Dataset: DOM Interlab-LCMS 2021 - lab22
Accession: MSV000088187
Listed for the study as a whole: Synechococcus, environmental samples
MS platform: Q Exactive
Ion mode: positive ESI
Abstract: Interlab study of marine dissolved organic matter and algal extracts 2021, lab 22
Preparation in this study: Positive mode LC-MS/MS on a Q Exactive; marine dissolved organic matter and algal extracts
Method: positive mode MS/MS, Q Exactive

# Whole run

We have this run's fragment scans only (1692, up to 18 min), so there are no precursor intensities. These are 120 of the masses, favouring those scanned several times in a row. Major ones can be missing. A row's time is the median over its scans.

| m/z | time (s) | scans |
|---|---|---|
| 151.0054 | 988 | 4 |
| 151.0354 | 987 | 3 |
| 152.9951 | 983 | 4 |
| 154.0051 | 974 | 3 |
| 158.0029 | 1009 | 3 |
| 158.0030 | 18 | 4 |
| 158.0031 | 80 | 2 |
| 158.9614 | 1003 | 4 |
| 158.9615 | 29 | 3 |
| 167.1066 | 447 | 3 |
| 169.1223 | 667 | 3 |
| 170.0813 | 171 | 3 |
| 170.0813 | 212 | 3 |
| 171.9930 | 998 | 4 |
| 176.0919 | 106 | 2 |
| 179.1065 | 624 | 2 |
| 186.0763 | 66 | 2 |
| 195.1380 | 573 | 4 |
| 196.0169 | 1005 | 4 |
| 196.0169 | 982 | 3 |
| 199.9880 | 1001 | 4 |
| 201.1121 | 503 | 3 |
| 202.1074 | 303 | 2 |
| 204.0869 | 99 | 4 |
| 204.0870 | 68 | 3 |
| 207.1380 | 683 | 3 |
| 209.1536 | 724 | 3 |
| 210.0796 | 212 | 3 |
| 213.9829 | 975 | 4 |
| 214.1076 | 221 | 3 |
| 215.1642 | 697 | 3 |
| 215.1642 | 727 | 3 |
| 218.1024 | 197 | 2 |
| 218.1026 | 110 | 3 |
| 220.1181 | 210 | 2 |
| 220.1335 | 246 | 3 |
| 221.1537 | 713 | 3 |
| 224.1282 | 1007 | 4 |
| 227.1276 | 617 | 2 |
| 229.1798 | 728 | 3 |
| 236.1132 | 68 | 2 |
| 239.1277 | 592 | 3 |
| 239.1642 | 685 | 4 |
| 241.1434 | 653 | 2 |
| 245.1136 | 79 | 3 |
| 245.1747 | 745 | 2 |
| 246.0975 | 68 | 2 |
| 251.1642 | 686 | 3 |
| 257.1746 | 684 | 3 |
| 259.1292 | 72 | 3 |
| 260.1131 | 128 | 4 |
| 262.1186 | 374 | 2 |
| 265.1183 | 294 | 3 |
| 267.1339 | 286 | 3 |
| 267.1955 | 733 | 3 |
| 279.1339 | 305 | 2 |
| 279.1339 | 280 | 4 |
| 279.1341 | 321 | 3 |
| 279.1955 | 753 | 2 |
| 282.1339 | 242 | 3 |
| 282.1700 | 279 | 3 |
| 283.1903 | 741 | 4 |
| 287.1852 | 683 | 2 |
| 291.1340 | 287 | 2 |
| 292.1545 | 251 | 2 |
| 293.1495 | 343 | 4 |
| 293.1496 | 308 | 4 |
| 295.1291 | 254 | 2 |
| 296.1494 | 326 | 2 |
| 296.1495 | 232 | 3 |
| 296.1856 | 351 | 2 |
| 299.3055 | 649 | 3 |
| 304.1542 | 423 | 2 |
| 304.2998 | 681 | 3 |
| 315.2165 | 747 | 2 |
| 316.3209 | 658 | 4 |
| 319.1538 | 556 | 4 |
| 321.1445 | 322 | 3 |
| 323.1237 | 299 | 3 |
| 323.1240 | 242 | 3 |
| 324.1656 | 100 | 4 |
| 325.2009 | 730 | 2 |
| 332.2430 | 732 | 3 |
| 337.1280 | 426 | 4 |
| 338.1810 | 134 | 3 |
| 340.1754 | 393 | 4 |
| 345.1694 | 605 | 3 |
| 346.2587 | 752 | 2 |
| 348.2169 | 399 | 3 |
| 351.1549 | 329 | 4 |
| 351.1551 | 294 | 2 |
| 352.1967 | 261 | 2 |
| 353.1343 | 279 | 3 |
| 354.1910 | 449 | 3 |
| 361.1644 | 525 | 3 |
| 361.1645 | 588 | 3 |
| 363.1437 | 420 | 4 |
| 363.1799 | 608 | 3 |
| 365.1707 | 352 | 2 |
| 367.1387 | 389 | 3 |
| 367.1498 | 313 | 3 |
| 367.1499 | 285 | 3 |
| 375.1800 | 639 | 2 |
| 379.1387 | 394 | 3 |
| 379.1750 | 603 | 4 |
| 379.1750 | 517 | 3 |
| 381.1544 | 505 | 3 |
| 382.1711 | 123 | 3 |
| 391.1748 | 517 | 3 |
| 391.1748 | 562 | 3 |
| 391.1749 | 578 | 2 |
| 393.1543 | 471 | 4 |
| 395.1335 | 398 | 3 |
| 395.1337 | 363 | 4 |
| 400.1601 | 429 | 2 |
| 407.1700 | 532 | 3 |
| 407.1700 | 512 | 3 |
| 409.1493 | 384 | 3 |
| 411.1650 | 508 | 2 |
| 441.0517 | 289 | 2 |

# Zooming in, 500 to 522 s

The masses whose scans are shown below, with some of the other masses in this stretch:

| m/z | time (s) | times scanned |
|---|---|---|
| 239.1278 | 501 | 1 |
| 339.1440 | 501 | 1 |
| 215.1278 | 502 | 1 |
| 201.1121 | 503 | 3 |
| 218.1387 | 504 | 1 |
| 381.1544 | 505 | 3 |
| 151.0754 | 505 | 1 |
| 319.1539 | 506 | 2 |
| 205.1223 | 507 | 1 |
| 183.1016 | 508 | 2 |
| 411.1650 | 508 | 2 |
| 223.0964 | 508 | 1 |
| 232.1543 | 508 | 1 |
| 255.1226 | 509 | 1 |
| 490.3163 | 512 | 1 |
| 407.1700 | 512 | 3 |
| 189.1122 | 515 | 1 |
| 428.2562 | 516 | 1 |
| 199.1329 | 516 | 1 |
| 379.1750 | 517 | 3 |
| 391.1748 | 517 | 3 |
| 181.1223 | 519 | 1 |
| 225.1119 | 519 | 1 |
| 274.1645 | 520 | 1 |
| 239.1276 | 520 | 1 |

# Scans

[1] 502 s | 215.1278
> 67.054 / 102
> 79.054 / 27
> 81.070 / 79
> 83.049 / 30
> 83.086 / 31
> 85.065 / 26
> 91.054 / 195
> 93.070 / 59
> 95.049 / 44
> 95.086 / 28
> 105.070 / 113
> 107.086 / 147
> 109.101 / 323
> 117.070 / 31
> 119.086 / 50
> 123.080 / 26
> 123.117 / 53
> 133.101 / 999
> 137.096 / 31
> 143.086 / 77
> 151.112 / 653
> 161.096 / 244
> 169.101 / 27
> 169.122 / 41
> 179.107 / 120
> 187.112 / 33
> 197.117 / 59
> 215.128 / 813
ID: Tentatively the lipid FA 11:2;O2 (C11H18O4, [M+H]+). Confidence 0.61.
Annotated peaks: 215.128 = precursor; 197.117 = C11H17O3+ loss of H2O; 179.107 = C11H15O2+ loss of 2 H2O; 169.122 = C10H17O2+ loss of CH2O2; 161.096 = C11H13O+ loss of 3 H2O; 151.112 = C10H15O+ loss of CH2O2 + H2O; 143.086 = C11H11+; 133.101 = C10H13+; 123.117 = C9H15+ loss of C2H4O4; 119.086 = C9H11+; 109.101 = C8H13+ loss of C3H6O4; 107.086 = C8H11+ loss of C3H8O4; 105.070 = C8H9+; 95.049 = C6H7O+ loss of C5H12O3; 93.070 = C7H9+ loss of C4H10O4; 91.054 = C7H7+; 81.070 = C6H9+ loss of C5H10O4; 67.054 = C5H7+ loss of C6H12O4

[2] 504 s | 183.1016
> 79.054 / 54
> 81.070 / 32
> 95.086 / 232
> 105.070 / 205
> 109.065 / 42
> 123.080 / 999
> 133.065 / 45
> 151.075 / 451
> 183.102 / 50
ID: Composition C10H15O3+; not identified further. Confidence 1.00.
Annotated peaks: 183.102 = precursor; 151.075 = C9H11O2+ loss of CH4O; 133.065 = C9H9O+; 123.080 = C8H11O+ loss of C2H4O2; 109.065 = C7H9O+ loss of C3H6O2; 105.070 = C8H9+ loss of C2H6O3; 95.086 = C7H11+ loss of C3H4O3; 79.054 = C6H7+ loss of C4H8O3

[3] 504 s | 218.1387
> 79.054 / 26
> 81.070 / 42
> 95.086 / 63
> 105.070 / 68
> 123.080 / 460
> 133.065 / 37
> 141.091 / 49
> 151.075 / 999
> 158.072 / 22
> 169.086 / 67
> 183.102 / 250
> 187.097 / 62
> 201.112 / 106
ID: Composition C10H20NO4+; not identified further. Confidence 1.00.
Annotated peaks: 201.112 = C10H17O4+ loss of NH3; 187.097 = C9H15O4+ loss of CH5N; 183.102 = C10H15O3+ loss of H2O + NH3; 169.086 = C9H13O3+; 151.075 = C9H11O2+; 141.091 = C8H13O2+ loss of C2H7NO2; 123.080 = C8H11O+; 105.070 = C8H9+; 95.086 = C7H11+ loss of C3H9NO4; 81.070 = C6H9+ loss of C4H11NO4

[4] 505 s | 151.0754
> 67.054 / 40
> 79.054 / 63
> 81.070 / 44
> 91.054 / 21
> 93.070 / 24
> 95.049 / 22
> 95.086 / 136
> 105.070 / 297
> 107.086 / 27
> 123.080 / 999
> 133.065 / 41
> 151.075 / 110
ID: Composition C9H11O2+; not identified further. Confidence 1.00.
Annotated peaks: 151.075 = precursor; 133.065 = C9H9O+ loss of H2O; 123.080 = C8H11O+ loss of CO; 105.070 = C8H9+ loss of CH2O2; 95.086 = C7H11+ loss of C2O2; 81.070 = C6H9+ loss of C3H2O2; 79.054 = C6H7+ loss of C3H4O2; 67.054 = C5H7+ loss of C4H4O2

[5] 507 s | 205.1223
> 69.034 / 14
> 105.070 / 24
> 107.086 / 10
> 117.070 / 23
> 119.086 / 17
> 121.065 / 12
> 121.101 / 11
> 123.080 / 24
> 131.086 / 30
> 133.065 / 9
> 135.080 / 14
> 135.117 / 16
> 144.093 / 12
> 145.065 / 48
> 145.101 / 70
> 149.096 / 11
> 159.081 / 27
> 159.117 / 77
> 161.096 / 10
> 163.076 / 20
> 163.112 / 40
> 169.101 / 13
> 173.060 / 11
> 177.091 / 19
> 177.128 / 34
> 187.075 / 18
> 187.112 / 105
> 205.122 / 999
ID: Composition C13H17O2+; not identified further. Confidence 1.00.
Annotated peaks: 205.122 = precursor; 187.112 = C13H15O+ loss of H2O; 177.128 = C12H17O+ loss of CO; 177.091 = C11H13O2+ loss of C2H4; 169.101 = C13H13+ loss of 2 H2O; 163.112 = C11H15O+ loss of C2H2O; 163.076 = C10H11O2+ loss of C3H6; 161.096 = C11H13O+ loss of C2H4O; 159.117 = C12H15+ loss of CH2O2; 159.081 = C11H11O+ loss of C2H6O; 149.096 = C10H13O+ loss of C3H4O; 145.101 = C11H13+ loss of C2H4O2; 145.065 = C10H9O+ loss of C3H8O; 144.093 = C11H12+•; 135.117 = C10H15+ loss of C3H2O2; 135.080 = C9H11O+ loss of C4H6O; 133.065 = C9H9O+ loss of C4H8O; 131.086 = C10H11+ loss of C3H6O2; 123.080 = C8H11O+ loss of C5H6O; 121.101 = C9H13+ loss of C4H4O2; 121.065 = C8H9O+ loss of C5H8O; 119.086 = C9H11+ loss of C4H6O2; 117.070 = C9H9+ loss of C4H8O2; 107.086 = C8H11+ loss of C5H6O2; 105.070 = C8H9+ loss of C5H8O2; 69.034 = C4H5O+ loss of C9H12O

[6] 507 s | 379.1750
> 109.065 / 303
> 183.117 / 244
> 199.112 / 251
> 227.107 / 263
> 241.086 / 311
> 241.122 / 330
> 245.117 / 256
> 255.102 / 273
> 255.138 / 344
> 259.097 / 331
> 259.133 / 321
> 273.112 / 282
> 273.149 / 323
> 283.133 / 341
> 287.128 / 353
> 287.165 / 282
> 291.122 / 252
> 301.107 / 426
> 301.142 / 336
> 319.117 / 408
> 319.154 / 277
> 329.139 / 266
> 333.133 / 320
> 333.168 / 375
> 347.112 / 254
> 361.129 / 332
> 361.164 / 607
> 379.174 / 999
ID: Likely formula C20H26O7 ([M+H]+, ion C20H27O7+). Confidence 0.92.
Annotated peaks: 379.174 = precursor; 361.164 = C20H25O6+ loss of H2O; 333.133 = C18H21O6+ loss of C2H6O; 329.139 = C19H21O5+; 319.154 = C18H23O5+ loss of C2H4O2; 319.117 = C17H19O6+ loss of C3H8O; 301.142 = C18H21O4+ loss of C2H6O3; 301.107 = C17H17O5+; 291.122 = C16H19O5+ loss of C4H8O2; 287.165 = C18H23O3+ loss of C2H4O4; 287.128 = C17H19O4+ loss of C3H8O3; 283.133 = C18H19O3+; 273.149 = C17H21O3+ loss of C3H6O4; 273.112 = C16H17O4+ loss of C4H10O3; 259.133 = C16H19O3+ loss of C4H8O4; 259.097 = C15H15O4+ loss of C5H12O3; 255.138 = C17H19O2+ loss of C3H8O5; 245.117 = C15H17O3+ loss of C5H10O4; 241.122 = C16H17O2+ loss of C4H10O5; 227.107 = C15H15O2+ loss of C5H12O5; 199.112 = C14H15O+ loss of C6H12O6; 183.117 = C14H15+ loss of C6H12O7; 109.065 = C7H9O+

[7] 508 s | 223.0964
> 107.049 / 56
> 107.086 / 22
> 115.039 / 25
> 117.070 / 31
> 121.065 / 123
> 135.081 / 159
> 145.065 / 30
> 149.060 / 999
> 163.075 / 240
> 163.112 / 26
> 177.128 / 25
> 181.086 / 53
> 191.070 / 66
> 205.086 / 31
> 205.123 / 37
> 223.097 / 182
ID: Composition C12H15O4+; not identified further. Confidence 1.00.
Annotated peaks: 223.097 = precursor; 191.070 = C11H11O3+ loss of CH4O; 181.086 = C10H13O3+ loss of C2H2O; 163.075 = C10H11O2+ loss of C2H4O2; 149.060 = C9H9O2+ loss of C3H6O2; 135.081 = C9H11O+ loss of C3H4O3; 121.065 = C8H9O+ loss of C4H6O3; 107.049 = C7H7O+ loss of C5H8O3

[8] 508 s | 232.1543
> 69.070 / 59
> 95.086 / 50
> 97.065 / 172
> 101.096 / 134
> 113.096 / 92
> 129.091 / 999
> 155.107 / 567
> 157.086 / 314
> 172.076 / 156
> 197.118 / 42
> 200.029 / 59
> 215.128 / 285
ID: Composition C11H22NO4+; not identified further. Confidence 1.00.
Annotated peaks: 215.128 = C11H19O4+ loss of NH3; 197.118 = C11H17O3+ loss of H2O + NH3; 157.086 = C8H13O3+ loss of C3H9NO; 155.107 = C9H15O2+ loss of C2H7NO2; 129.091 = C7H13O2+ loss of C4H9NO2; 113.096 = C7H13O+ loss of C4H9NO3; 101.096 = C6H13O+ loss of C5H9NO3; 97.065 = C6H9O+ loss of C5H13NO3; 95.086 = C7H11+ loss of C4H11NO4; 69.070 = C5H9+ loss of C6H13NO4

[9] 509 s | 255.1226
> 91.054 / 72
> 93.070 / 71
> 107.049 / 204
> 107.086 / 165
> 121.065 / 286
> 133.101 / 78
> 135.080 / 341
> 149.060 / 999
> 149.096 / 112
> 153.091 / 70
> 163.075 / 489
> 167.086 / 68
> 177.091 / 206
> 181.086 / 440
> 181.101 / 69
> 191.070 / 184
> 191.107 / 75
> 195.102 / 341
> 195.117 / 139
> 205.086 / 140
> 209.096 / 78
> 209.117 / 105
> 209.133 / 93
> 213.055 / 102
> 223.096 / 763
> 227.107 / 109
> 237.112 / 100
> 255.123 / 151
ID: Likely formula C13H18O5 ([M+H]+, ion C13H19O5+). Confidence 0.86.
Annotated peaks: 255.123 = precursor; 237.112 = C13H17O4+ loss of H2O; 223.096 = C12H15O4+ loss of CH4O; 209.117 = C12H17O3+ loss of CH2O2; 205.086 = C12H13O3+; 195.102 = C11H15O3+ loss of C2H4O2; 191.107 = C12H15O2+ loss of CH2O2 + H2O; 191.070 = C11H11O3+; 181.086 = C10H13O3+ loss of C3H6O2; 177.091 = C11H13O2+ loss of C2H6O3; 163.075 = C10H11O2+ loss of C3H8O3; 153.091 = C9H13O2+ loss of C4H6O3; 149.096 = C10H13O+ loss of C3H6O4; 149.060 = C9H9O2+ loss of C4H10O3; 135.080 = C9H11O+ loss of C4H8O4; 133.101 = C10H13+ loss of C3H6O5; 121.065 = C8H9O+ loss of C5H10O4; 107.086 = C8H11+ loss of C5H8O5; 107.049 = C7H7O+ loss of C6H12O4; 93.070 = C7H9+ loss of C6H10O5; 91.054 = C7H7+ loss of C6H12O5

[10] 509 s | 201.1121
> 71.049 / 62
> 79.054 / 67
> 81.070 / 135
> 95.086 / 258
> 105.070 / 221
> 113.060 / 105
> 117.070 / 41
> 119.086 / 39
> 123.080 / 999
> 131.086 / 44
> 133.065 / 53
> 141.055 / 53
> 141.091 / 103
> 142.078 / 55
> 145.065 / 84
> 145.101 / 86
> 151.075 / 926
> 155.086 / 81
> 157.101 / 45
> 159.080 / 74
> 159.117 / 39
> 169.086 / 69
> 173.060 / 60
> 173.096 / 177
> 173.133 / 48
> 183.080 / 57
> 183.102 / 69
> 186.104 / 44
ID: Composition C10H17O4+; not identified further. Confidence 1.00.
Annotated peaks: 183.102 = C10H15O3+ loss of H2O; 169.086 = C9H13O3+ loss of CH4O; 151.075 = C9H11O2+; 141.091 = C8H13O2+ loss of C2H4O2; 141.055 = C7H9O3+ loss of C3H8O; 133.065 = C9H9O+; 123.080 = C8H11O+ loss of C2H6O3; 117.070 = C9H9+; 113.060 = C6H9O2+ loss of C4H8O2; 105.070 = C8H9+; 95.086 = C7H11+ loss of C3H6O4; 81.070 = C6H9+ loss of C4H8O4; 79.054 = C6H7+ loss of C4H10O4; 71.049 = C4H7O+ loss of C6H10O3

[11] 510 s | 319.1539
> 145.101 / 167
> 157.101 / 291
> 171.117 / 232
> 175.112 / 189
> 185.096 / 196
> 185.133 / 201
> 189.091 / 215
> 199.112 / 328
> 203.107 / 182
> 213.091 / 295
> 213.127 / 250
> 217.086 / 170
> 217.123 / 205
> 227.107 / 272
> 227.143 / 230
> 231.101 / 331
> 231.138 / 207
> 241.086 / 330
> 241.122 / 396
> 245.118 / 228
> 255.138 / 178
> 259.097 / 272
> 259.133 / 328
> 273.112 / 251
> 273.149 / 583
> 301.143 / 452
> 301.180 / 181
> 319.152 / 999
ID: Composition C18H23O5+; not identified further. Confidence 0.99.
Annotated peaks: 319.152 = precursor; 301.143 = C18H21O4+ loss of H2O; 273.149 = C17H21O3+ loss of CH2O2; 273.112 = C16H17O4+ loss of C2H6O; 259.133 = C16H19O3+ loss of C2H4O2; 259.097 = C15H15O4+ loss of C3H8O; 255.138 = C17H19O2+ loss of CH2O2 + H2O; 245.118 = C15H17O3+ loss of C3H6O2; 241.122 = C16H17O2+ loss of C2H6O3; 241.086 = C15H13O3+; 231.138 = C15H19O2+ loss of C3H4O3; 231.101 = C14H15O3+ loss of C4H8O2; 227.143 = C16H19O+ loss of C2H4O4; 227.107 = C15H15O2+ loss of C3H8O3; 217.123 = C14H17O2+ loss of C4H6O3; 217.086 = C13H13O3+ loss of C5H10O2; 213.127 = C15H17O+ loss of C3H6O4; 213.091 = C14H13O2+ loss of C4H10O3; 203.107 = C13H15O2+ loss of C5H8O3; 199.112 = C14H15O+ loss of C4H8O4; 189.091 = C12H13O2+ loss of C6H10O3; 185.133 = C14H17+ loss of C4H6O5; 185.096 = C13H13O+ loss of C5H10O4; 175.112 = C12H15O+ loss of C6H8O4; 171.117 = C13H15+ loss of C5H8O5; 157.101 = C12H13+ loss of C6H10O5; 145.101 = C11H13+ loss of C7H10O5

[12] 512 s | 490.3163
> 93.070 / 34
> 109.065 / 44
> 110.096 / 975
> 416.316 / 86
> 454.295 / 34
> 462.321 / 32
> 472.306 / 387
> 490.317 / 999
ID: Composition C28H44NO6+; not identified further. Confidence 1.00.
Annotated peaks: 490.317 = precursor; 472.306 = C28H42NO5+ loss of H2O; 416.316 = C26H42NO3+ loss of C2H2O3; 110.096 = C7H12N+; 109.065 = C7H9O+

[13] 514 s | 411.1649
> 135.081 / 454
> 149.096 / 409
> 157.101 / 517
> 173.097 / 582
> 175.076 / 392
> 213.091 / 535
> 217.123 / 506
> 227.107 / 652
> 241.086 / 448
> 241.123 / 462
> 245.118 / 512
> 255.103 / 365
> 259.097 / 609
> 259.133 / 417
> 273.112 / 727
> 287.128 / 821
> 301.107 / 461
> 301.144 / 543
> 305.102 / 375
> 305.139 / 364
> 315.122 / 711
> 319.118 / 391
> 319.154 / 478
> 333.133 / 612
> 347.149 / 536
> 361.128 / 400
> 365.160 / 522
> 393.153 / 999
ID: Composition C20H27O9+; not identified further. Confidence 0.99.
Annotated peaks: 393.153 = C20H25O8+ loss of H2O; 365.160 = C19H25O7+ loss of CH2O2; 361.128 = C19H21O7+; 347.149 = C19H23O6+ loss of CH2O2 + H2O; 333.133 = C18H21O6+ loss of C2H6O3; 319.154 = C18H23O5+ loss of C2H4O4; 319.118 = C17H19O6+ loss of C3H8O3; 315.122 = C18H19O5+; 305.139 = C17H21O5+ loss of C3H6O4; 305.102 = C16H17O6+ loss of C4H10O3; 301.144 = C18H21O4+ loss of C2H6O5; 301.107 = C17H17O5+; 287.128 = C17H19O4+ loss of C3H8O5; 273.112 = C16H17O4+ loss of C4H10O5; 259.133 = C16H19O3+ loss of C4H8O6; 259.097 = C15H15O4+ loss of C5H12O5; 245.118 = C15H17O3+ loss of C5H10O6; 241.123 = C16H17O2+ loss of C4H10O7; 227.107 = C15H15O2+ loss of C5H12O7; 217.123 = C14H17O2+ loss of C6H10O7; 213.091 = C14H13O2+ loss of C6H14O7; 175.076 = C11H11O2+; 173.097 = C12H13O+; 157.101 = C12H13+; 149.096 = C10H13O+; 135.081 = C9H11O+

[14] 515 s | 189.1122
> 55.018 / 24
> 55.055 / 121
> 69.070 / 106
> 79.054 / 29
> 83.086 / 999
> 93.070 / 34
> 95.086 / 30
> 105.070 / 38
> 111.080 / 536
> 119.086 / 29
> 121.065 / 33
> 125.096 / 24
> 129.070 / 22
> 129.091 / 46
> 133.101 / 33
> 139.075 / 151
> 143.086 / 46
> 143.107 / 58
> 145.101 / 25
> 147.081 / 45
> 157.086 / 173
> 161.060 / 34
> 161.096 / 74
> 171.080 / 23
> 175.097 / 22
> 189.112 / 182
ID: Likely formula C9H16O4 ([M+H]+, ion C9H17O4+). Confidence 0.98.
Annotated peaks: 189.112 = precursor; 157.086 = C8H13O3+ loss of CH4O; 143.107 = C8H15O2+ loss of CH2O2; 139.075 = C8H11O2+; 129.091 = C7H13O2+ loss of C2H4O2; 111.080 = C7H11O+ loss of C2H6O3; 83.086 = C6H11+ loss of C3H6O4; 69.070 = C5H9+ loss of C4H8O4; 55.055 = C4H7+ loss of C5H10O4
Structure candidates for C9H16O4 [M+H]+, most likely first: Suberic acid monomethyl ester, COC(=O)CCCCCCC(=O)O (0.08); Azelaic acid, O=C(O)CCCCCCCC(=O)O (0.04); something else (0.88)

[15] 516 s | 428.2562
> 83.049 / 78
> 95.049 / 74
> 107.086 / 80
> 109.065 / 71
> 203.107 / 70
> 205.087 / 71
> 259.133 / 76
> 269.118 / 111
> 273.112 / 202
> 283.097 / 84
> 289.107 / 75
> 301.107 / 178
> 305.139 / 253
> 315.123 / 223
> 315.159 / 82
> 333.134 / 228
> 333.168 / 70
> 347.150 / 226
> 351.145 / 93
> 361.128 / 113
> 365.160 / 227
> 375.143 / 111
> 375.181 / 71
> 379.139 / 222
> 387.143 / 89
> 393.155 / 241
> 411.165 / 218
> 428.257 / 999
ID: By mass alone: 109.065 C7H9O+, 107.086 C8H11+, 95.049 C6H7O+, 83.049 C5H7O+. No confident formula. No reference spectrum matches.

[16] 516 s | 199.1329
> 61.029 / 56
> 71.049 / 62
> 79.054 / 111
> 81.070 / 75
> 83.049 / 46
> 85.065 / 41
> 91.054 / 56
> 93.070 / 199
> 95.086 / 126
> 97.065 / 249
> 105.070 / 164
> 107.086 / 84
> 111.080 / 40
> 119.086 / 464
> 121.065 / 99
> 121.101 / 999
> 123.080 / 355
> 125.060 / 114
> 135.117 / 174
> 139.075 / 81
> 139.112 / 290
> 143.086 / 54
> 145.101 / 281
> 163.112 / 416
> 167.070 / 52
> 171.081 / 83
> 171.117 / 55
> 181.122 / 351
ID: Likely formula C11H18O3 ([M+H]+, ion C11H19O3+). Confidence 0.89.
Annotated peaks: 181.122 = C11H17O2+ loss of H2O; 163.112 = C11H15O+ loss of 2 H2O; 145.101 = C11H13+ loss of 3 H2O; 139.112 = C9H15O+ loss of C2H4O2; 139.075 = C8H11O2+ loss of C3H8O; 135.117 = C10H15+ loss of CH2O2 + H2O; 125.060 = C7H9O2+ loss of C4H10O; 123.080 = C8H11O+ loss of C3H8O2; 121.101 = C9H13+ loss of C2H6O3; 121.065 = C8H9O+; 119.086 = C9H11+; 111.080 = C7H11O+ loss of C4H8O2; 107.086 = C8H11+ loss of C3H8O3; 105.070 = C8H9+; 97.065 = C6H9O+ loss of C5H10O2; 95.086 = C7H11+ loss of C4H8O3; 93.070 = C7H9+ loss of C4H10O3; 91.054 = C7H7+; 85.065 = C5H9O+ loss of C6H10O2; 83.049 = C5H7O+ loss of C6H12O2; 81.070 = C6H9+ loss of C5H10O3; 79.054 = C6H7+ loss of C5H12O3; 71.049 = C4H7O+ loss of C7H12O2; 61.029 = C2H5O2+ loss of C9H14O

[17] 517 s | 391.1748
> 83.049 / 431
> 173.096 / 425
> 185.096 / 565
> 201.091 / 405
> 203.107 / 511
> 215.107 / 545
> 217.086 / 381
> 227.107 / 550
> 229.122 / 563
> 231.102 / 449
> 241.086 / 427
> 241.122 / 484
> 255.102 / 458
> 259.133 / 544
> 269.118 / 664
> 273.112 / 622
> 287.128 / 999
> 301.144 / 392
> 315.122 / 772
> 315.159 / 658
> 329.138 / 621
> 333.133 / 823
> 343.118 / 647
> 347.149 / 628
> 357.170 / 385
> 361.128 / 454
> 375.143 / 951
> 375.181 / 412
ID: Composition C21H27O7+; not identified further. Confidence 0.98.
Annotated peaks: 375.143 = C20H23O7+ loss of CH4; 361.128 = C19H21O7+ loss of C2H6; 347.149 = C19H23O6+ loss of C2H4O; 343.118 = C19H19O6+; 333.133 = C18H21O6+ loss of C3H6O; 329.138 = C19H21O5+ loss of C2H6O2; 315.159 = C19H23O4+ loss of C2H4O3; 315.122 = C18H19O5+ loss of C3H8O2; 301.144 = C18H21O4+ loss of C3H6O3; 287.128 = C17H19O4+ loss of C4H8O3; 273.112 = C16H17O4+ loss of C5H10O3; 269.118 = C17H17O3+ loss of C4H10O4; 259.133 = C16H19O3+ loss of C5H8O4; 255.102 = C16H15O3+ loss of C5H12O4; 241.122 = C16H17O2+ loss of C5H10O5; 241.086 = C15H13O3+ loss of C6H14O4; 231.102 = C14H15O3+ loss of C7H12O4; 229.122 = C15H17O2+ loss of C6H10O5; 227.107 = C15H15O2+ loss of C6H12O5; 217.086 = C13H13O3+ loss of C8H14O4; 215.107 = C14H15O2+ loss of C7H12O5; 203.107 = C13H15O2+ loss of C8H12O5; 201.091 = C13H13O2+ loss of C8H14O5; 185.096 = C13H13O+; 173.096 = C12H13O+; 83.049 = C5H7O+

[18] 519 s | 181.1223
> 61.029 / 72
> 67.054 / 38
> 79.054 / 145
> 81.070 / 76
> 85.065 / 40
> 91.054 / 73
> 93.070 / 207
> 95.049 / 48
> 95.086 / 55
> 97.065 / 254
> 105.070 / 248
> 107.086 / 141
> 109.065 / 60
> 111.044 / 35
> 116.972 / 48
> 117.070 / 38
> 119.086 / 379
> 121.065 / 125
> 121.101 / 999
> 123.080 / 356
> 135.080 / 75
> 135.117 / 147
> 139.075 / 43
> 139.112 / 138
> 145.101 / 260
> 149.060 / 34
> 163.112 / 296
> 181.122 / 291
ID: Composition C11H17O2+; not identified further. Confidence 1.00.
Annotated peaks: 181.122 = precursor; 163.112 = C11H15O+ loss of H2O; 145.101 = C11H13+ loss of 2 H2O; 139.112 = C9H15O+ loss of C2H2O; 139.075 = C8H11O2+ loss of C3H6; 135.117 = C10H15+ loss of CH2O2; 135.080 = C9H11O+ loss of C2H6O; 123.080 = C8H11O+ loss of C3H6O; 121.101 = C9H13+ loss of C2H4O2; 121.065 = C8H9O+ loss of C3H8O; 119.086 = C9H11+ loss of C2H6O2; 109.065 = C7H9O+ loss of C4H8O; 107.086 = C8H11+ loss of C3H6O2; 105.070 = C8H9+ loss of C3H8O2; 97.065 = C6H9O+ loss of C5H8O; 95.086 = C7H11+ loss of C4H6O2; 95.049 = C6H7O+ loss of C5H10O; 93.070 = C7H9+ loss of C4H8O2; 91.054 = C7H7+ loss of C4H10O2; 81.070 = C6H9+ loss of C5H8O2; 79.054 = C6H7+ loss of C5H10O2; 61.029 = C2H5O2+ loss of C9H12

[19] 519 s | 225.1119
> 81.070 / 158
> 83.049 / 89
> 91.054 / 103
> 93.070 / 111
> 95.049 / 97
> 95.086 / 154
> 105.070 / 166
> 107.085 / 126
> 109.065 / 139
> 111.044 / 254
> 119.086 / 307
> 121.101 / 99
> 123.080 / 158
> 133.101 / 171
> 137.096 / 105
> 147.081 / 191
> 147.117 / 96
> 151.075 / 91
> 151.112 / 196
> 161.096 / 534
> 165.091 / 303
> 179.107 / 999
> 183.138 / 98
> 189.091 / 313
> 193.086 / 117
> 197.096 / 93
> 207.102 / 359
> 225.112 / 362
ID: Composition C12H17O4+; not identified further. Confidence 1.00.
Annotated peaks: 225.112 = precursor; 207.102 = C12H15O3+ loss of H2O; 193.086 = C11H13O3+ loss of CH4O; 189.091 = C12H13O2+ loss of 2 H2O; 179.107 = C11H15O2+ loss of CH2O2; 165.091 = C10H13O2+ loss of C2H4O2; 161.096 = C11H13O+ loss of CH2O2 + H2O; 151.112 = C10H15O+ loss of C2H2O3; 151.075 = C9H11O2+ loss of C3H6O2; 147.117 = C11H15+ loss of CH2O4; 147.081 = C10H11O+ loss of C2H6O3; 137.096 = C9H13O+ loss of C3H4O3; 133.101 = C10H13+ loss of C2H4O4; 123.080 = C8H11O+ loss of C4H6O3; 121.101 = C9H13+ loss of C3H4O4; 119.086 = C9H11+ loss of C3H6O4; 111.044 = C6H7O2+ loss of C6H10O2; 109.065 = C7H9O+ loss of C5H8O3; 107.085 = C8H11+ loss of C4H6O4; 105.070 = C8H9+ loss of C4H8O4; 95.086 = C7H11+ loss of C5H6O4; 95.049 = C6H7O+ loss of C6H10O3; 93.070 = C7H9+ loss of C5H8O4; 91.054 = C7H7+ loss of C5H10O4; 83.049 = C5H7O+ loss of C7H10O3; 81.070 = C6H9+ loss of C6H8O4

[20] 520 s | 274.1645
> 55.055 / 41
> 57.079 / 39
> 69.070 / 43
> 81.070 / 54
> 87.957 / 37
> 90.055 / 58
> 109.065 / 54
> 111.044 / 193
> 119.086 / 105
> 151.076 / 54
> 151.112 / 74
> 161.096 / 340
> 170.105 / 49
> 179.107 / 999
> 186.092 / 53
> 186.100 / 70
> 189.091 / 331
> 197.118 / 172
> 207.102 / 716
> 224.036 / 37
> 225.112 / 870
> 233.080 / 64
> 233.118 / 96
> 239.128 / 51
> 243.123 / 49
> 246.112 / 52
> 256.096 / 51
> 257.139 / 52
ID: Likely formula C13H20O5 ([M+NH4]+, ion C13H24NO5+). Confidence 0.96.
Annotated peaks: 257.139 = C13H21O5+ loss of NH3; 243.123 = C12H19O5+ loss of CH5N; 239.128 = C13H19O4+ loss of H2O + NH3; 225.112 = C12H17O4+; 207.102 = C12H15O3+; 197.118 = C11H17O3+ loss of C2H7NO2; 189.091 = C12H13O2+; 186.092 = C12H12NO+; 179.107 = C11H15O2+; 161.096 = C11H13O+; 151.112 = C10H15O+ loss of C3H9NO4; 119.086 = C9H11+; 111.044 = C6H7O2+ loss of C7H17NO3; 109.065 = C7H9O+ loss of C6H15NO4; 81.070 = C6H9+ loss of C7H15NO5; 69.070 = C5H9+; 55.055 = C4H7+
Structure candidates for C13H20O5 [M+NH4]+, most likely first: methyl 7-(3-hydroxy-2,5-dioxocyclopentyl)heptanoate, COC(=O)CCCCCCC1C(=O)CC(O)C1=O (0.21); methyl 8-oxo-8-(5-oxooxolan-2-yl)octanoate, COC(=O)CCCCCCC(=O)C1CCC(=O)O1 (0.05); COC(=O)CCC(=O)CCCCC1CCC(=O)O1 (in silico) (0.03); something else (0.71)

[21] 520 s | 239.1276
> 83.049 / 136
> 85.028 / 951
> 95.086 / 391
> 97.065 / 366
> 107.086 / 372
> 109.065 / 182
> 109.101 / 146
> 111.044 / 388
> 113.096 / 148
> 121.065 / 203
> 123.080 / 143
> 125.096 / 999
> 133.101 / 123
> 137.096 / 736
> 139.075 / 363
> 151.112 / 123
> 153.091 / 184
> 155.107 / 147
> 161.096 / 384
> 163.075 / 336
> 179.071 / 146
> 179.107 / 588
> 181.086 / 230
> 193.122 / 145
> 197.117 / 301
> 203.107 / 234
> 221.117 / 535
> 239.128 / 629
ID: Likely formula C13H18O4 ([M+H]+, ion C13H19O4+). Confidence 0.96.
Annotated peaks: 239.128 = precursor; 221.117 = C13H17O3+ loss of H2O; 203.107 = C13H15O2+ loss of 2 H2O; 197.117 = C11H17O3+ loss of C2H2O; 193.122 = C12H17O2+ loss of CH2O2; 181.086 = C10H13O3+ loss of C3H6O; 179.107 = C11H15O2+ loss of C2H4O2; 179.071 = C10H11O3+ loss of C3H8O; 163.075 = C10H11O2+ loss of C3H8O2; 161.096 = C11H13O+ loss of C2H6O3; 155.107 = C9H15O2+ loss of C4H4O2; 153.091 = C9H13O2+ loss of C4H6O2; 151.112 = C10H15O+ loss of C3H4O3; 139.075 = C8H11O2+ loss of C5H8O2; 137.096 = C9H13O+ loss of C4H6O3; 133.101 = C10H13+ loss of C3H6O4; 125.096 = C8H13O+ loss of C5H6O3; 123.080 = C8H11O+ loss of C5H8O3; 121.065 = C8H9O+ loss of C5H10O3; 113.096 = C7H13O+ loss of C6H6O3; 111.044 = C6H7O2+ loss of C7H12O2; 109.101 = C8H13+ loss of C5H6O4; 109.065 = C7H9O+ loss of C6H10O3; 107.086 = C8H11+ loss of C5H8O4; 97.065 = C6H9O+ loss of C7H10O3; 95.086 = C7H11+ loss of C6H8O4; 85.028 = C4H5O2+ loss of C9H14O2; 83.049 = C5H7O+ loss of C8H12O3

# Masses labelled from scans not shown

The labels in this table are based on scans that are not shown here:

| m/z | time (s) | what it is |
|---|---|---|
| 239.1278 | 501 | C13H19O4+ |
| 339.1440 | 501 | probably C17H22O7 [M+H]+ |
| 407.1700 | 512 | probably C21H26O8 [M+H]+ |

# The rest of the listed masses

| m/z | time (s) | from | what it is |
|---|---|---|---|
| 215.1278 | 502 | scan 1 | tentatively FA 11:2;O2, C11H18O4 [M+H]+ |
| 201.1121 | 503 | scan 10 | C10H17O4+ |
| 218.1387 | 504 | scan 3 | C10H20NO4+ |
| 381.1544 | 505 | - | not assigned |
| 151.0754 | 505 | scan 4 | C9H11O2+ |
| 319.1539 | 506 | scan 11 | C18H23O5+ |
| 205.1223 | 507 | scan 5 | C13H17O2+ |
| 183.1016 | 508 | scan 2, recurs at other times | C10H15O3+ (perhaps background, or a peak's tail) |
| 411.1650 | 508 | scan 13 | C20H27O9+ |
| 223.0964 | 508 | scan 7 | C12H15O4+ |
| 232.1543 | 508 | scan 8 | C11H22NO4+ |
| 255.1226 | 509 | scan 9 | probably C13H18O5 [M+H]+ |
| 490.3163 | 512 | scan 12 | C28H44NO6+ |
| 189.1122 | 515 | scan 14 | probably C9H16O4 [M+H]+ |
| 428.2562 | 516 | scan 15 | not assigned |
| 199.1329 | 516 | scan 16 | probably C11H18O3 [M+H]+ |
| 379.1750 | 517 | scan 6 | probably C20H26O7 [M+H]+ |
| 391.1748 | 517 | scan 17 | C21H27O7+ |
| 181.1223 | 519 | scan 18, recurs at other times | C11H17O2+ (perhaps background, or a peak's tail) |
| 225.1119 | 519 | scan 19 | C12H17O4+ |
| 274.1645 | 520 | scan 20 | probably C13H20O5 [M+NH4]+ |
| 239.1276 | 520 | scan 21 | probably C13H18O4 [M+H]+ |